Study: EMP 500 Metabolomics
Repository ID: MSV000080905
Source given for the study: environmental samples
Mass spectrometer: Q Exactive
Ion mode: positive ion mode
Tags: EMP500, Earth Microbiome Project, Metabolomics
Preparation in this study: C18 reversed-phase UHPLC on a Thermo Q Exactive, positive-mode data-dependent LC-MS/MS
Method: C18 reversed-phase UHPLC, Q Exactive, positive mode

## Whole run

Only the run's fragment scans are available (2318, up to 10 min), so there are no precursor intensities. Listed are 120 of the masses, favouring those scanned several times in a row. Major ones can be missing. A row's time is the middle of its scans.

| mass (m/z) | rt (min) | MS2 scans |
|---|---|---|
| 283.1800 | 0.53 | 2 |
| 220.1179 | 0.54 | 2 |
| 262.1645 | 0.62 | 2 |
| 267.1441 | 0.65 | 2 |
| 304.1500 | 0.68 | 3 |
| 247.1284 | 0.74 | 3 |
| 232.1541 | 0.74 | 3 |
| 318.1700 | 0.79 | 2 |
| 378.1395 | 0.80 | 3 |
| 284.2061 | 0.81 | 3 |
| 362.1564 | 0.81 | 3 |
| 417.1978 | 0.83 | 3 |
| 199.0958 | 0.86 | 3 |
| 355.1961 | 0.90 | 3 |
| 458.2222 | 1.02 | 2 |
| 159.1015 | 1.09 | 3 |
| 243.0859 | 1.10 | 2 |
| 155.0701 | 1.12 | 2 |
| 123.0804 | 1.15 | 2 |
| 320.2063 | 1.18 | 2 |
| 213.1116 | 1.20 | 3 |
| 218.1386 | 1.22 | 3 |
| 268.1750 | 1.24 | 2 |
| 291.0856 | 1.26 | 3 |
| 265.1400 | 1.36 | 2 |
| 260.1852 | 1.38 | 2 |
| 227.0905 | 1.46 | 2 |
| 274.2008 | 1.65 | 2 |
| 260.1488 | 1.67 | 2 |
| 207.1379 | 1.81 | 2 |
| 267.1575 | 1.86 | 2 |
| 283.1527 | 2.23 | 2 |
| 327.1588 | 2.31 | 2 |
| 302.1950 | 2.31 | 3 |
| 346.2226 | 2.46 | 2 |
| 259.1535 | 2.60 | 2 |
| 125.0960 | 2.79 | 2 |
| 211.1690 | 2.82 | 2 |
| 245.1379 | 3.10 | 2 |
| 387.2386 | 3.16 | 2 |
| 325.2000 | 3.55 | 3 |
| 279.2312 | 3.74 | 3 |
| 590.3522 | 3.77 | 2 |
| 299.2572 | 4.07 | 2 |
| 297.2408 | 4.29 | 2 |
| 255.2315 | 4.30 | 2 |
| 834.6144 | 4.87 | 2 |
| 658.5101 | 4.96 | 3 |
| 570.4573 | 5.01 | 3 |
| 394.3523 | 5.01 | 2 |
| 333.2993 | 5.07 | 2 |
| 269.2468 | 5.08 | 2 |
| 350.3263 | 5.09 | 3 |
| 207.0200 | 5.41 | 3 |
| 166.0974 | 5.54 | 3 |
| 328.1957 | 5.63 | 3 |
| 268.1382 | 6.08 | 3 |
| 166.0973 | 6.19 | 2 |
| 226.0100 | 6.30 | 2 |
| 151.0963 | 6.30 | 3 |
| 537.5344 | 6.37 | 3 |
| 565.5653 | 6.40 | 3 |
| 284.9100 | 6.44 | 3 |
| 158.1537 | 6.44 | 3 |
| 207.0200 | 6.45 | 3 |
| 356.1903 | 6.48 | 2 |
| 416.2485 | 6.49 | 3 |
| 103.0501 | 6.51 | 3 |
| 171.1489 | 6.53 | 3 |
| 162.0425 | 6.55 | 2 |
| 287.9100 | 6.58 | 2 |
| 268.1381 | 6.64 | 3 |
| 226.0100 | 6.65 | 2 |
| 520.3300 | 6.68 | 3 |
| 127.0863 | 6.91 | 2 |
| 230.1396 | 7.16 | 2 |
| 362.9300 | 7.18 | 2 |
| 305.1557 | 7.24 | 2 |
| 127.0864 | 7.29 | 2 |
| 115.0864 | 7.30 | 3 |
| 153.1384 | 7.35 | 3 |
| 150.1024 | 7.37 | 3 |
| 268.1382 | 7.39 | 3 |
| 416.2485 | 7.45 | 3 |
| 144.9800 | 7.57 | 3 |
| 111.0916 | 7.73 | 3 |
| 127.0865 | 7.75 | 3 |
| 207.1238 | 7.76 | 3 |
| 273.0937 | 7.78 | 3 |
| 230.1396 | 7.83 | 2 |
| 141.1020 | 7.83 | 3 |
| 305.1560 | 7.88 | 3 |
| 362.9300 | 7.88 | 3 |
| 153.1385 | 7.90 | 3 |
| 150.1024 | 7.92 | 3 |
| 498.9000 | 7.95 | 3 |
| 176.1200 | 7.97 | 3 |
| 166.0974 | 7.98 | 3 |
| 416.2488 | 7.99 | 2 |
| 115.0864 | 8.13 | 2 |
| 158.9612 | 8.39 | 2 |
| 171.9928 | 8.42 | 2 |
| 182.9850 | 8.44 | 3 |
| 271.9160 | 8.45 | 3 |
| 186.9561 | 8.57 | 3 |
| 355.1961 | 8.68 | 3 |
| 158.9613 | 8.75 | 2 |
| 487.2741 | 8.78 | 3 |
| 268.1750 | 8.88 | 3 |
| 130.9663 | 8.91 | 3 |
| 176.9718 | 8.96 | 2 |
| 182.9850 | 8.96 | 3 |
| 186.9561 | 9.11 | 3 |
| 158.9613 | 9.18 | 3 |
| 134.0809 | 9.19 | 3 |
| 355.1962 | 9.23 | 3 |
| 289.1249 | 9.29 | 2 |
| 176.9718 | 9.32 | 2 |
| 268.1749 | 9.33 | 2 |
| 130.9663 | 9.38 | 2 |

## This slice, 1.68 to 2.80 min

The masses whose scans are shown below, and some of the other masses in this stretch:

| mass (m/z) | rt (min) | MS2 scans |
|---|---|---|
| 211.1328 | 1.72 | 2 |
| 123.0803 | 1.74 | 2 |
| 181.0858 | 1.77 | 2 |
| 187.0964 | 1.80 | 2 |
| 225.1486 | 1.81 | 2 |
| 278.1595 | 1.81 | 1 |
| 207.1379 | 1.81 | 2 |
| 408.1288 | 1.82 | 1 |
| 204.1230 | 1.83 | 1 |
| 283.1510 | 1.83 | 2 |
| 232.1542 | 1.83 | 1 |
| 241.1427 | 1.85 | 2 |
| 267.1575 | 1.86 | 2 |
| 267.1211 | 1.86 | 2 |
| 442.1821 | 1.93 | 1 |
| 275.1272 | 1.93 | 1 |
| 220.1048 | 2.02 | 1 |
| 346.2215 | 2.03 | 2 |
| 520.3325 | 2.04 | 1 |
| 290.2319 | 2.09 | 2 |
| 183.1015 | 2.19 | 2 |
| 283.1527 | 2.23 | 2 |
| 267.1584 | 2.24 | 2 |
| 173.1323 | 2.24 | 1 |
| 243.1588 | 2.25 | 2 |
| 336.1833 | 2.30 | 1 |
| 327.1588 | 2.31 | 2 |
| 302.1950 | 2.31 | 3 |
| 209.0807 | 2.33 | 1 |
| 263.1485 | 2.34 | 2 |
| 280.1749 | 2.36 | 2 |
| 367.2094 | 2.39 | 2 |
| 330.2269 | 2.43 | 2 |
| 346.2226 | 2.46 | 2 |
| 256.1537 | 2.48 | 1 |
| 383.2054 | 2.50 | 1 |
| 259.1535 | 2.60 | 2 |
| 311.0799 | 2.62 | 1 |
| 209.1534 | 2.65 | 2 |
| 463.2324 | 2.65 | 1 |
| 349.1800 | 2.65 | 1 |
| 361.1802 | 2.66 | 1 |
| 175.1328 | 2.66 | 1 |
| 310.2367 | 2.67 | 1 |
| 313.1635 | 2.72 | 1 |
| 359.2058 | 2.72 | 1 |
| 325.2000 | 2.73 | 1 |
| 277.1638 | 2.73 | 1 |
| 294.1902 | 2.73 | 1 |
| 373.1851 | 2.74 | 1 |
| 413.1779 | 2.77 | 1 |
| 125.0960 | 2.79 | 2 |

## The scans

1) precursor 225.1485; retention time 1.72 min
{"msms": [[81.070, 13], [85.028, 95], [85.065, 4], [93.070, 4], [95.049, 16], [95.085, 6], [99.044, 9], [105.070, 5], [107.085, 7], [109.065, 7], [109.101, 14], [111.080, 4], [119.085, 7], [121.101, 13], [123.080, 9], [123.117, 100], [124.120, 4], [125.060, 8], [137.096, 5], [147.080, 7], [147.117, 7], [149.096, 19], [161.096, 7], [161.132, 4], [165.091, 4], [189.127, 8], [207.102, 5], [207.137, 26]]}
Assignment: Ion formula C13H21O3+; adduct and structure open.
Peaks:
81.070 = C6H9+
85.028 = C4H5O2+
85.065 = C5H9O+
93.070 = C7H9+
95.049 = C6H7O+
95.085 = C7H11+
99.044 = C5H7O2+
105.070 = C8H9+
107.085 = C8H11+
109.065 = C7H9O+
109.101 = C8H13+
111.080 = C7H11O+
119.085 = C9H11+
121.101 = C9H13+
123.080 = C8H11O+
123.117 = C9H15+
125.060 = C7H9O2+
137.096 = C9H13O+
147.080 = C10H11O+
147.117 = C11H15+
149.096 = C10H13O+
161.096 = C11H13O+
161.132 = C12H17+
165.091 = C10H13O2+
189.127 = C13H17O+
207.137 = C13H19O2+

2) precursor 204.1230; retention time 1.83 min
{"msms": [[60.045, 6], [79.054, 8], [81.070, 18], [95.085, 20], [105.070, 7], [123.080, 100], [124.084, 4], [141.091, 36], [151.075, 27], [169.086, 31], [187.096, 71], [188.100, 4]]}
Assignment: Ion formula C9H18NO4+; adduct and structure open.
Peaks:
79.054 = C6H7+
81.070 = C6H9+
95.085 = C7H11+
105.070 = C8H9+
123.080 = C8H11O+
141.091 = C8H13O2+
151.075 = C9H11O2+
169.086 = C9H13O3+
187.096 = C9H15O4+

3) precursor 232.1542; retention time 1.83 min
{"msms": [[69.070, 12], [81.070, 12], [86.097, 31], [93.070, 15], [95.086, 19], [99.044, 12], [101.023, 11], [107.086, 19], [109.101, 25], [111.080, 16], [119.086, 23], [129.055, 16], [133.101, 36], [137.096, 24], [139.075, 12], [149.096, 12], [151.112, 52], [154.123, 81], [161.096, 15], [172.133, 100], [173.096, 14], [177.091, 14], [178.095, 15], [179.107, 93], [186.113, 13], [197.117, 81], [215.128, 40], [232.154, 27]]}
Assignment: Ion formula C11H22NO4+; adduct and structure open.
Peaks:
69.070 = C5H9+
81.070 = C6H9+
93.070 = C7H9+
95.086 = C7H11+
99.044 = C5H7O2+
101.023 = C4H5O3+
107.086 = C8H11+
109.101 = C8H13+
111.080 = C7H11O+
119.086 = C9H11+
129.055 = C6H9O3+
133.101 = C10H13+
137.096 = C9H13O+
139.075 = C8H11O2+
149.096 = C10H13O+
151.112 = C10H15O+
154.123 = C9H16NO+
161.096 = C11H13O+
172.133 = C9H18NO2+
179.107 = C11H15O2+
186.113 = C9H16NO3+
197.117 = C11H17O3+
215.128 = C11H19O4+
232.154 = C11H22NO4+ (precursor)

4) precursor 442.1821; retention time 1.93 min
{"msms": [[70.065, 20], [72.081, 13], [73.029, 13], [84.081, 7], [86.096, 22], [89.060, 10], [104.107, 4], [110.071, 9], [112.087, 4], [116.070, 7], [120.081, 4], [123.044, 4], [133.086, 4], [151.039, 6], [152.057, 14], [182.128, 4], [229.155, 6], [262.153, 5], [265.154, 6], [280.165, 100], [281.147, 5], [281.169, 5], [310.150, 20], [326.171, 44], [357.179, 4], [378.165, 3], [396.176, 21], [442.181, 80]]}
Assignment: Ranked ion formulas (unconfirmed): C19H28N3O9+ 0.81; C20H32N3O4S2+ 0.14. Top candidate: [M+H]+ of C19H27N3O9. If C19H28N3O9+: peaks explained: 396.176 C18H26N3O7+, 326.171 C15H24N3O5+, 310.150 C12H24NO8+, 280.165 C14H22N3O3+, 265.154 C14H21N2O3+, 229.155 C11H21N2O3+, 151.039 C8H7O3+, 133.086 C6H13O3+, 123.044 C7H7O2+, 120.081 C8H10N+, 116.070 C5H10NO2+, 110.071 C5H8N3+, 89.060 C4H9O2+, 86.096 C5H12N+, 84.081 C5H10N+, 73.029 C3H5O2+, 72.081 C4H10N+, 70.065 C4H8N+. Mass differences fit CH2O2 to 396.176.

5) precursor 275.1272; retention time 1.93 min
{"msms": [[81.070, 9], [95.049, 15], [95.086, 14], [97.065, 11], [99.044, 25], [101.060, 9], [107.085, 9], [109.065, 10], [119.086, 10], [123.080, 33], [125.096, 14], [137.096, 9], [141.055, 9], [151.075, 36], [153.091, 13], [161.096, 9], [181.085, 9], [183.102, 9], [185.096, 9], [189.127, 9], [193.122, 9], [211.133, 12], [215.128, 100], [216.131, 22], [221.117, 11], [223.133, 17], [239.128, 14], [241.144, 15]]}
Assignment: Ranked ion formulas (unconfirmed): C16H19O4+ 0.74. If C16H19O4+: fragments: 221.117 C13H17O3+, 193.122 C12H17O2+, 189.127 C13H17O+, 185.096 C13H13O+, 183.102 C10H15O3+, 181.085 C10H13O3+, 161.096 C11H13O+, 153.091 C9H13O2+, 151.075 C9H11O2+, 141.055 C7H9O3+, 137.096 C9H13O+, 125.096 C8H13O+, 123.080 C8H11O+, 119.086 C9H11+, 109.065 C7H9O+, 107.085 C8H11+, 101.060 C5H9O2+, 99.044 C5H7O2+, 97.065 C6H9O+, 95.086 C7H11+, 95.049 C6H7O+, 81.070 C6H9+.

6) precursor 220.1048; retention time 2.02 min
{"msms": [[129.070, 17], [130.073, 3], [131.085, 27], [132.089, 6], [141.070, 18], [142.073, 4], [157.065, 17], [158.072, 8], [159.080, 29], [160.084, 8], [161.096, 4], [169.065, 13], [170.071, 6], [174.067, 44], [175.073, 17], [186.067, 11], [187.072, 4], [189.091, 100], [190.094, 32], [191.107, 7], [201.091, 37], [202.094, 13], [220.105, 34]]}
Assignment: Likely formula C13H16O4 ([M+H-H2O]+, ion C13H15O3+). What was isolated is the M+1 isotope of that ion.

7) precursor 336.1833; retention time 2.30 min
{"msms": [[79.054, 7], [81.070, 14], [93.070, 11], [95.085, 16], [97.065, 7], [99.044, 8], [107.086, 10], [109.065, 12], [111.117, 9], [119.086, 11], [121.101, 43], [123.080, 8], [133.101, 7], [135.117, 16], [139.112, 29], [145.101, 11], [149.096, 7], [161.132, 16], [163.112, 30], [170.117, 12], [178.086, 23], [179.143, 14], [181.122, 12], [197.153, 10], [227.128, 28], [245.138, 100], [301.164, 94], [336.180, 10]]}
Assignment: Small ions: 170.117 C9H16NO2+, 163.112 C11H15O+, 161.132 C12H17+, 149.096 C10H13O+, 145.101 C11H13+, 139.112 C9H15O+, 135.117 C10H15+, 133.101 C10H13+, 123.080 C8H11O+, 121.101 C9H13+, 119.086 C9H11+, 111.117 C8H15+, 109.065 C7H9O+, 107.086 C8H11+, 99.044 C5H7O2+, 97.065 C6H9O+, 95.085 C7H11+, 93.070 C7H9+, 81.070 C6H9+, 79.054 C6H7+.

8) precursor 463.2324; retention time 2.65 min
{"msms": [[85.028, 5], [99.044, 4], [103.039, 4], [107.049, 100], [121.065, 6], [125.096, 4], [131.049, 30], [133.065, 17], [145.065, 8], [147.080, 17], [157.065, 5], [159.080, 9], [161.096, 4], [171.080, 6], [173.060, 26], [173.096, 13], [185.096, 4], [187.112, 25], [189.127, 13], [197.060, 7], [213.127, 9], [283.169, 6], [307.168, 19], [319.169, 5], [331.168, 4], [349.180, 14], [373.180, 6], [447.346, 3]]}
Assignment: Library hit: 2-[1,7-bis(4-hydroxyphenyl)heptan-3-yloxy]-6-(hydroxymethyl)oxane-3,4,5-triol; C25H34O8; [M+H]+; OCC1OC(OC(CCCCc2ccc(O)cc2)CCc2ccc(O)cc2)C(O)C(O)C1O. Regioisomers cannot be ruled out by MS2.
Peaks:
85.028 = C4H5O2+
103.039 = C4H7O3+
107.049 = C7H7O+
121.065 = C8H9O+
131.049 = C9H7O+
133.065 = C9H9O+
145.065 = C10H9O+
147.080 = C10H11O+
157.065 = C11H9O+
159.080 = C11H11O+
161.096 = C11H13O+
171.080 = C12H11O+
173.060 = C11H9O2+
173.096 = C12H13O+
185.096 = C13H13O+
187.112 = C13H15O+
189.127 = C13H17O+
197.060 = C13H9O2+
213.127 = C15H17O+
283.169 = C19H23O2+
319.169 = C22H23O2+
349.180 = C23H25O3+
373.180 = C25H25O3+

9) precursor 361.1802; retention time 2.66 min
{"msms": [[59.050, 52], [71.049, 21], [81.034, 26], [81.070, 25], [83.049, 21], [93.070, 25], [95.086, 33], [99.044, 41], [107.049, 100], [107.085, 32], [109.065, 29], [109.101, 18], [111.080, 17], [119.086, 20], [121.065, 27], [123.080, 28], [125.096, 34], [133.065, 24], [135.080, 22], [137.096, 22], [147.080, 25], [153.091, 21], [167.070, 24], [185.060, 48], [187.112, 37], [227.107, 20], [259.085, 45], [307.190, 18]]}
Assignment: Ranked ion formulas (unconfirmed): C24H25O3+ 0.43. Small ions: 137.096 C9H13O+, 135.080 C9H11O+, 125.096 C8H13O+, 123.080 C8H11O+, 121.065 C8H9O+, 119.086 C9H11+, 111.080 C7H11O+, 109.101 C8H13+, 109.065 C7H9O+, 107.085 C8H11+, 107.049 C7H7O+, 99.044 C5H7O2+, 95.086 C7H11+, 93.070 C7H9+, 83.049 C5H7O+, 81.070 C6H9+, 81.034 C5H5O+, 71.049 C4H7O+, 59.050 C3H7O+.

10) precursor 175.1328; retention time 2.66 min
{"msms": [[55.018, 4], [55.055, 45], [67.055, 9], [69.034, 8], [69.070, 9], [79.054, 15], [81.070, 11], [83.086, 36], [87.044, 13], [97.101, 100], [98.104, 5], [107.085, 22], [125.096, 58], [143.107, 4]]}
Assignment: Likely formula C9H18O3 ([M+H]+, ion C9H19O3+).
Peaks:
55.055 = C4H7+
67.055 = C5H7+
69.034 = C4H5O+
69.070 = C5H9+
79.054 = C6H7+
81.070 = C6H9+
83.086 = C6H11+
87.044 = C4H7O2+
97.101 = C7H13+
107.085 = C8H11+
125.096 = C8H13O+
143.107 = C8H15O2+

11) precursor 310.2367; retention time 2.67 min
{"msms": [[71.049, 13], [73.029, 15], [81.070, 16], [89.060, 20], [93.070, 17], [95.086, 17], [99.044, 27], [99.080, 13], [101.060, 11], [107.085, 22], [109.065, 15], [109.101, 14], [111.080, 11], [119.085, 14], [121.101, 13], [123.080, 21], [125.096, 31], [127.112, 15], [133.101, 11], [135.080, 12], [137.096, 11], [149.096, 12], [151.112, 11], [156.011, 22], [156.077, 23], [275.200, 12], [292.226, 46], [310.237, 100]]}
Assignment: Ion formula C18H32NO3+; adduct and structure open.
Peaks:
71.049 = C4H7O+
73.029 = C3H5O2+
81.070 = C6H9+
93.070 = C7H9+
95.086 = C7H11+
99.044 = C5H7O2+
99.080 = C6H11O+
101.060 = C5H9O2+
107.085 = C8H11+
109.065 = C7H9O+
109.101 = C8H13+
111.080 = C7H11O+
119.085 = C9H11+
121.101 = C9H13+
123.080 = C8H11O+
125.096 = C8H13O+
127.112 = C8H15O+
133.101 = C10H13+
135.080 = C9H11O+
137.096 = C9H13O+
149.096 = C10H13O+
151.112 = C10H15O+
275.200 = C18H27O2+
292.226 = C18H30NO2+
310.237 = C18H32NO3+ (precursor)

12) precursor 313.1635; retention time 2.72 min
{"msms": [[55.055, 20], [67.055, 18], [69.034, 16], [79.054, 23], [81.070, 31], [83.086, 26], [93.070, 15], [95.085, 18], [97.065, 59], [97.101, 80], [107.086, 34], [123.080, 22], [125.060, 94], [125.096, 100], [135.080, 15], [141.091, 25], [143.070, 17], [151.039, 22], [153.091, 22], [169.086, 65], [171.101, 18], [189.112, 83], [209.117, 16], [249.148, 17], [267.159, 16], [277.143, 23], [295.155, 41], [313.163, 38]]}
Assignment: Ion formula C16H25O6+; adduct and structure open. May be an in-source fragment.
Peaks:
55.055 = C4H7+
67.055 = C5H7+
69.034 = C4H5O+
79.054 = C6H7+
81.070 = C6H9+
83.086 = C6H11+
93.070 = C7H9+
95.085 = C7H11+
97.065 = C6H9O+
97.101 = C7H13+
107.086 = C8H11+
123.080 = C8H11O+
125.060 = C7H9O2+
125.096 = C8H13O+
135.080 = C9H11O+
141.091 = C8H13O2+
143.070 = C7H11O3+
151.039 = C8H7O3+
153.091 = C9H13O2+
169.086 = C9H13O3+
171.101 = C9H15O3+
189.112 = C9H17O4+
209.117 = C12H17O3+
249.148 = C15H21O3+
267.159 = C15H23O4+
277.143 = C16H21O4+
295.155 = C16H23O5+
313.163 = C16H25O6+ (precursor)

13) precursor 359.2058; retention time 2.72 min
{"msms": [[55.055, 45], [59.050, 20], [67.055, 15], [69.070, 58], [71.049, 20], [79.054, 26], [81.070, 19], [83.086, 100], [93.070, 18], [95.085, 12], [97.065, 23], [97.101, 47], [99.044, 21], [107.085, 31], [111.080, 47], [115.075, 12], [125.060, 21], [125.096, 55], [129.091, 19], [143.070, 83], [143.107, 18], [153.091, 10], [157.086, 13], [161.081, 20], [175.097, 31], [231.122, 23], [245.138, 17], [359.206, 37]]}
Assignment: Ion formula C18H31O7+; adduct and structure open.
Peaks:
55.055 = C4H7+
59.050 = C3H7O+
67.055 = C5H7+
69.070 = C5H9+
71.049 = C4H7O+
79.054 = C6H7+
81.070 = C6H9+
83.086 = C6H11+
93.070 = C7H9+
95.085 = C7H11+
97.065 = C6H9O+
97.101 = C7H13+
99.044 = C5H7O2+
107.085 = C8H11+
111.080 = C7H11O+
115.075 = C6H11O2+
125.060 = C7H9O2+
125.096 = C8H13O+
129.091 = C7H13O2+
143.070 = C7H11O3+
143.107 = C8H15O2+
153.091 = C9H13O2+
157.086 = C8H13O3+
161.081 = C7H13O4+
175.097 = C8H15O4+
231.122 = C11H19O5+
245.138 = C12H21O5+
359.206 = C18H31O7+ (precursor)

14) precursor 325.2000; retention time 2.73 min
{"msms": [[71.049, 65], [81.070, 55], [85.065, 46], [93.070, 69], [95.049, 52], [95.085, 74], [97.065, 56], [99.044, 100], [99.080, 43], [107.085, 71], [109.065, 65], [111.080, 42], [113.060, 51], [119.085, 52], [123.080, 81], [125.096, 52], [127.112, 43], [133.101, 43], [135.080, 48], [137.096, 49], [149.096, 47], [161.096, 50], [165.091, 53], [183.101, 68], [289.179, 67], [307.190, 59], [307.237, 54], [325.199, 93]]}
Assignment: Likely formula C18H28O5 ([M+H]+, ion C18H29O5+).
Possible structures for C18H28O5 [M+H]+ (probability):
Hymeglusin, CC(=CC(=O)O)C=C(C)CC(C)CCCCC1OC(=O)C1CO 0.09
CC12CC3OCCCC3OC1CC1OC3CCCOC3CC1O2 0.05
not listed 0.86
Peaks:
71.049 = C4H7O+
81.070 = C6H9+
85.065 = C5H9O+
93.070 = C7H9+
95.049 = C6H7O+
95.085 = C7H11+
97.065 = C6H9O+
99.044 = C5H7O2+
99.080 = C6H11O+
107.085 = C8H11+
109.065 = C7H9O+
111.080 = C7H11O+
113.060 = C6H9O2+
119.085 = C9H11+
123.080 = C8H11O+
125.096 = C8H13O+
127.112 = C8H15O+
133.101 = C10H13+
135.080 = C9H11O+
137.096 = C9H13O+
149.096 = C10H13O+
161.096 = C11H13O+
165.091 = C10H13O2+
183.101 = C10H15O3+
289.179 = C18H25O3+
307.190 = C18H27O4+
325.199 = C18H29O5+ (precursor)

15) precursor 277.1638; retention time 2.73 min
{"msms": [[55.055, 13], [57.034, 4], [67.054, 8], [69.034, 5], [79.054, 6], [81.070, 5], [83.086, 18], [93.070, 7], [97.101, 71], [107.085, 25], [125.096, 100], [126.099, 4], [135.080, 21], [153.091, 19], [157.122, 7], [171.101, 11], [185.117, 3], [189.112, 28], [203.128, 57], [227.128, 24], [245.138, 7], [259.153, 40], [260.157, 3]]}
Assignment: Likely formula C13H24O6 ([M+H]+, ion C13H25O6+).
Possible structures for C13H24O6 [M+H]+ (probability):
9-O-(2,3-dihydroxypropyl) 1-O-methyl nonanedioate, COC(=O)CCCCCCCC(=O)OCC(O)CO (in silico) 0.14
not listed 0.86
Peaks:
55.055 = C4H7+
67.054 = C5H7+
69.034 = C4H5O+
79.054 = C6H7+
81.070 = C6H9+
83.086 = C6H11+
93.070 = C7H9+
97.101 = C7H13+
107.085 = C8H11+
125.096 = C8H13O+
135.080 = C9H11O+
157.122 = C9H17O2+
171.101 = C9H15O3+
189.112 = C9H17O4+
203.128 = C10H19O4+
227.128 = C12H19O4+
245.138 = C12H21O5+
259.153 = C13H23O5+

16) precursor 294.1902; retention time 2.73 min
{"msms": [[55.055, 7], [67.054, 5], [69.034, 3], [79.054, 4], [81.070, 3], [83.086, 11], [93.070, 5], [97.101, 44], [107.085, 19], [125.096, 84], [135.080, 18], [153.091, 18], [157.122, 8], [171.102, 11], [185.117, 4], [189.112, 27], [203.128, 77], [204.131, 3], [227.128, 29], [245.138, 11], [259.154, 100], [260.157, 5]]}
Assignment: Comes out with scan 15, and the two masses fit one molecule, C13H24O6, as [M+H]+ there and [M+NH4]+ here. The ion is then C13H28NO6+.
Possible structures for C13H24O6 [M+NH4]+ (probability):
9-O-(2,3-dihydroxypropyl) 1-O-methyl nonanedioate, COC(=O)CCCCCCCC(=O)OCC(O)CO (in silico) 0.09
COC(=O)CCCCCCCC(=O)OC(CO)CO (in silico) 0.03
not listed 0.88
Peaks:
55.055 = C4H7+
67.054 = C5H7+
83.086 = C6H11+
93.070 = C7H9+
97.101 = C7H13+
107.085 = C8H11+
125.096 = C8H13O+
135.080 = C9H11O+
153.091 = C9H13O2+
157.122 = C9H17O2+
185.117 = C10H17O3+
189.112 = C9H17O4+
203.128 = C10H19O4+
227.128 = C12H19O4+
245.138 = C12H21O5+
259.154 = C13H23O5+

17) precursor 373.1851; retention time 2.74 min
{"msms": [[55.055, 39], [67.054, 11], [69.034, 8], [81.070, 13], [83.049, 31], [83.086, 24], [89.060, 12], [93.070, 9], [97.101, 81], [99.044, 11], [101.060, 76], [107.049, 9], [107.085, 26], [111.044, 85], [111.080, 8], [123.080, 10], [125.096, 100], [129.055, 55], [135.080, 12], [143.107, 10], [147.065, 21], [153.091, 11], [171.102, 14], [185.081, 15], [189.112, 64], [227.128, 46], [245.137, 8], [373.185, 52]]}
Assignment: Tentative composition C18H29O8+. A better scan would help confirm this.
Peaks:
55.055 = C4H7+
67.054 = C5H7+
69.034 = C4H5O+
81.070 = C6H9+
83.049 = C5H7O+
83.086 = C6H11+
89.060 = C4H9O2+
93.070 = C7H9+
97.101 = C7H13+
99.044 = C5H7O2+
101.060 = C5H9O2+
107.049 = C7H7O+
107.085 = C8H11+
111.044 = C6H7O2+
111.080 = C7H11O+
123.080 = C8H11O+
125.096 = C8H13O+
129.055 = C6H9O3+
135.080 = C9H11O+
143.107 = C8H15O2+
147.065 = C6H11O4+
153.091 = C9H13O2+
171.102 = C9H15O3+
185.081 = C9H13O4+
189.112 = C9H17O4+
227.128 = C12H19O4+
373.185 = C18H29O8+ (precursor)

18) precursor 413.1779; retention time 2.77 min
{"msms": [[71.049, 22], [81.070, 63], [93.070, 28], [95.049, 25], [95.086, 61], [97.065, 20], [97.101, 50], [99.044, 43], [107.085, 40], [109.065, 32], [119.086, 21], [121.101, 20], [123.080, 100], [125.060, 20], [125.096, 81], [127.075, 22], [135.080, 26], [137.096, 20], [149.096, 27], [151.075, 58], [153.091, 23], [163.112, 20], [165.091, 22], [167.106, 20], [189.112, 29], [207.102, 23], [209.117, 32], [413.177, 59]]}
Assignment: Ranked ion formulas (unconfirmed): C24H29O4S+ 0.47; C18H30NaO9+ 0.32. Small ions: 163.112 C11H15O+, 149.096 C10H13O+, 137.096 C9H13O+, 135.080 C9H11O+, 127.075 C7H11O2+, 125.096 C8H13O+, 125.060 C7H9O2+, 123.080 C8H11O+, 121.101 C9H13+, 119.086 C9H11+, 109.065 C7H9O+, 107.085 C8H11+, 99.044 C5H7O2+, 97.101 C7H13+, 97.065 C6H9O+, 95.086 C7H11+, 95.049 C6H7O+, 93.070 C7H9+, 81.070 C6H9+, 71.049 C4H7O+.

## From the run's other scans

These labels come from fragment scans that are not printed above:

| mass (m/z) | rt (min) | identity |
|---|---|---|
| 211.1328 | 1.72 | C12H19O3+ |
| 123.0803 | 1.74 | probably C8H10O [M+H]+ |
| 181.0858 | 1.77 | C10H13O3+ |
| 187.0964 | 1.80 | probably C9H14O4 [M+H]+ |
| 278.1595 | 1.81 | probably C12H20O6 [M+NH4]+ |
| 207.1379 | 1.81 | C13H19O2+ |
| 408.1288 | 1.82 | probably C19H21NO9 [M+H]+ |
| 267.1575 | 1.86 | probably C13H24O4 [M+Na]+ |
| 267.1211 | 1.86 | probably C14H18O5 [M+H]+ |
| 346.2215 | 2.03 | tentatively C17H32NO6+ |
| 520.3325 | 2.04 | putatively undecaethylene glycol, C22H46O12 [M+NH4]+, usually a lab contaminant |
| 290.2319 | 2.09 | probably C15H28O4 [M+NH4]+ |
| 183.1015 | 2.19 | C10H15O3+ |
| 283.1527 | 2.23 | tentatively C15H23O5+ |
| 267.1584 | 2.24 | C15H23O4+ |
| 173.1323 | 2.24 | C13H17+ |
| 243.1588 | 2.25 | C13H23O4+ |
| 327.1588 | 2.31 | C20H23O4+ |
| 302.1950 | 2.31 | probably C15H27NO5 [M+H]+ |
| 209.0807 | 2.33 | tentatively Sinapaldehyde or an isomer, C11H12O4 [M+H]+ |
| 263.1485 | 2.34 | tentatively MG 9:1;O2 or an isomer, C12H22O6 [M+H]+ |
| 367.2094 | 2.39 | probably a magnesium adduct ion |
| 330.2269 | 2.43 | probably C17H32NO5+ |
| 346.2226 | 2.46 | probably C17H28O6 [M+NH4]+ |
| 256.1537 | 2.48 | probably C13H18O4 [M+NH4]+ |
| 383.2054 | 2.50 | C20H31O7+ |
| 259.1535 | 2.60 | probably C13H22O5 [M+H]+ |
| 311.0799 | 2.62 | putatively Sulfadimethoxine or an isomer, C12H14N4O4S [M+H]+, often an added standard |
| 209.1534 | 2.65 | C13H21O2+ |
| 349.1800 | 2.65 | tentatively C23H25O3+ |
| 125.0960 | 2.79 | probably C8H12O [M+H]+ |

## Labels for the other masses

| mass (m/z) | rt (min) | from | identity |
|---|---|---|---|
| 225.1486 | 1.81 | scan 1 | C13H21O3+ |
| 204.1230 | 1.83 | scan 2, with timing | probably [M+NH4]+ of the molecule that gives 187.0964 (C9H14O4) |
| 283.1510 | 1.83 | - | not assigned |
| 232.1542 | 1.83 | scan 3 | C11H22NO4+ |
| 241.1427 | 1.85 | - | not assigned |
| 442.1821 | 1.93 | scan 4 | not assigned |
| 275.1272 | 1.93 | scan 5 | not assigned |
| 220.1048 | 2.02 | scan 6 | perhaps an isotope peak of C13H15O3+ |
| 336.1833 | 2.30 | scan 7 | not assigned |
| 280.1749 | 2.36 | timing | probably [M+NH4]+ of the molecule that gives 263.1485 (tentatively MG 9:1;O2 or an isomer) |
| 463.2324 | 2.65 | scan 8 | putatively 2-[1,7-bis(4-hydroxyphenyl)heptan-3-yloxy]-6-(hydroxymethyl)oxane-3,4,5-triol or an isomer, C25H34O8 [M+H]+ |
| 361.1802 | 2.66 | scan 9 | not assigned |
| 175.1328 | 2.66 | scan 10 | probably C9H18O3 [M+H]+ |
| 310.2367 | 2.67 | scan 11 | C18H32NO3+ |
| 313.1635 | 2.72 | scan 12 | C16H25O6+ |
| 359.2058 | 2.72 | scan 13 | C18H31O7+ |
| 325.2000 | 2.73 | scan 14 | probably C18H28O5 [M+H]+ |
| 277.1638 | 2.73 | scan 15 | probably C13H24O6 [M+H]+ |
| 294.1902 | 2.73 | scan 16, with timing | probably [M+NH4]+ of the molecule that gives 277.1638 (C13H24O6) |
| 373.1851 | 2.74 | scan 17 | tentatively C18H29O8+ |
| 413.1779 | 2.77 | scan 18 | not assigned |

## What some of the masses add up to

- At 1.80 min, 2 masses probably come from one molecule, C9H14O4: 187.0964 [M+H]+ and 204.1230 [M+NH4]+.
- At 2.34 min, 2 masses probably come from one molecule, tentatively MG 9:1;O2 or an isomer (C12H22O6): 263.1485 [M+H]+ and 280.1749 [M+NH4]+.
- At 2.73 min, 2 masses probably come from one molecule, C13H24O6: 277.1638 [M+H]+ and 294.1902 [M+NH4]+.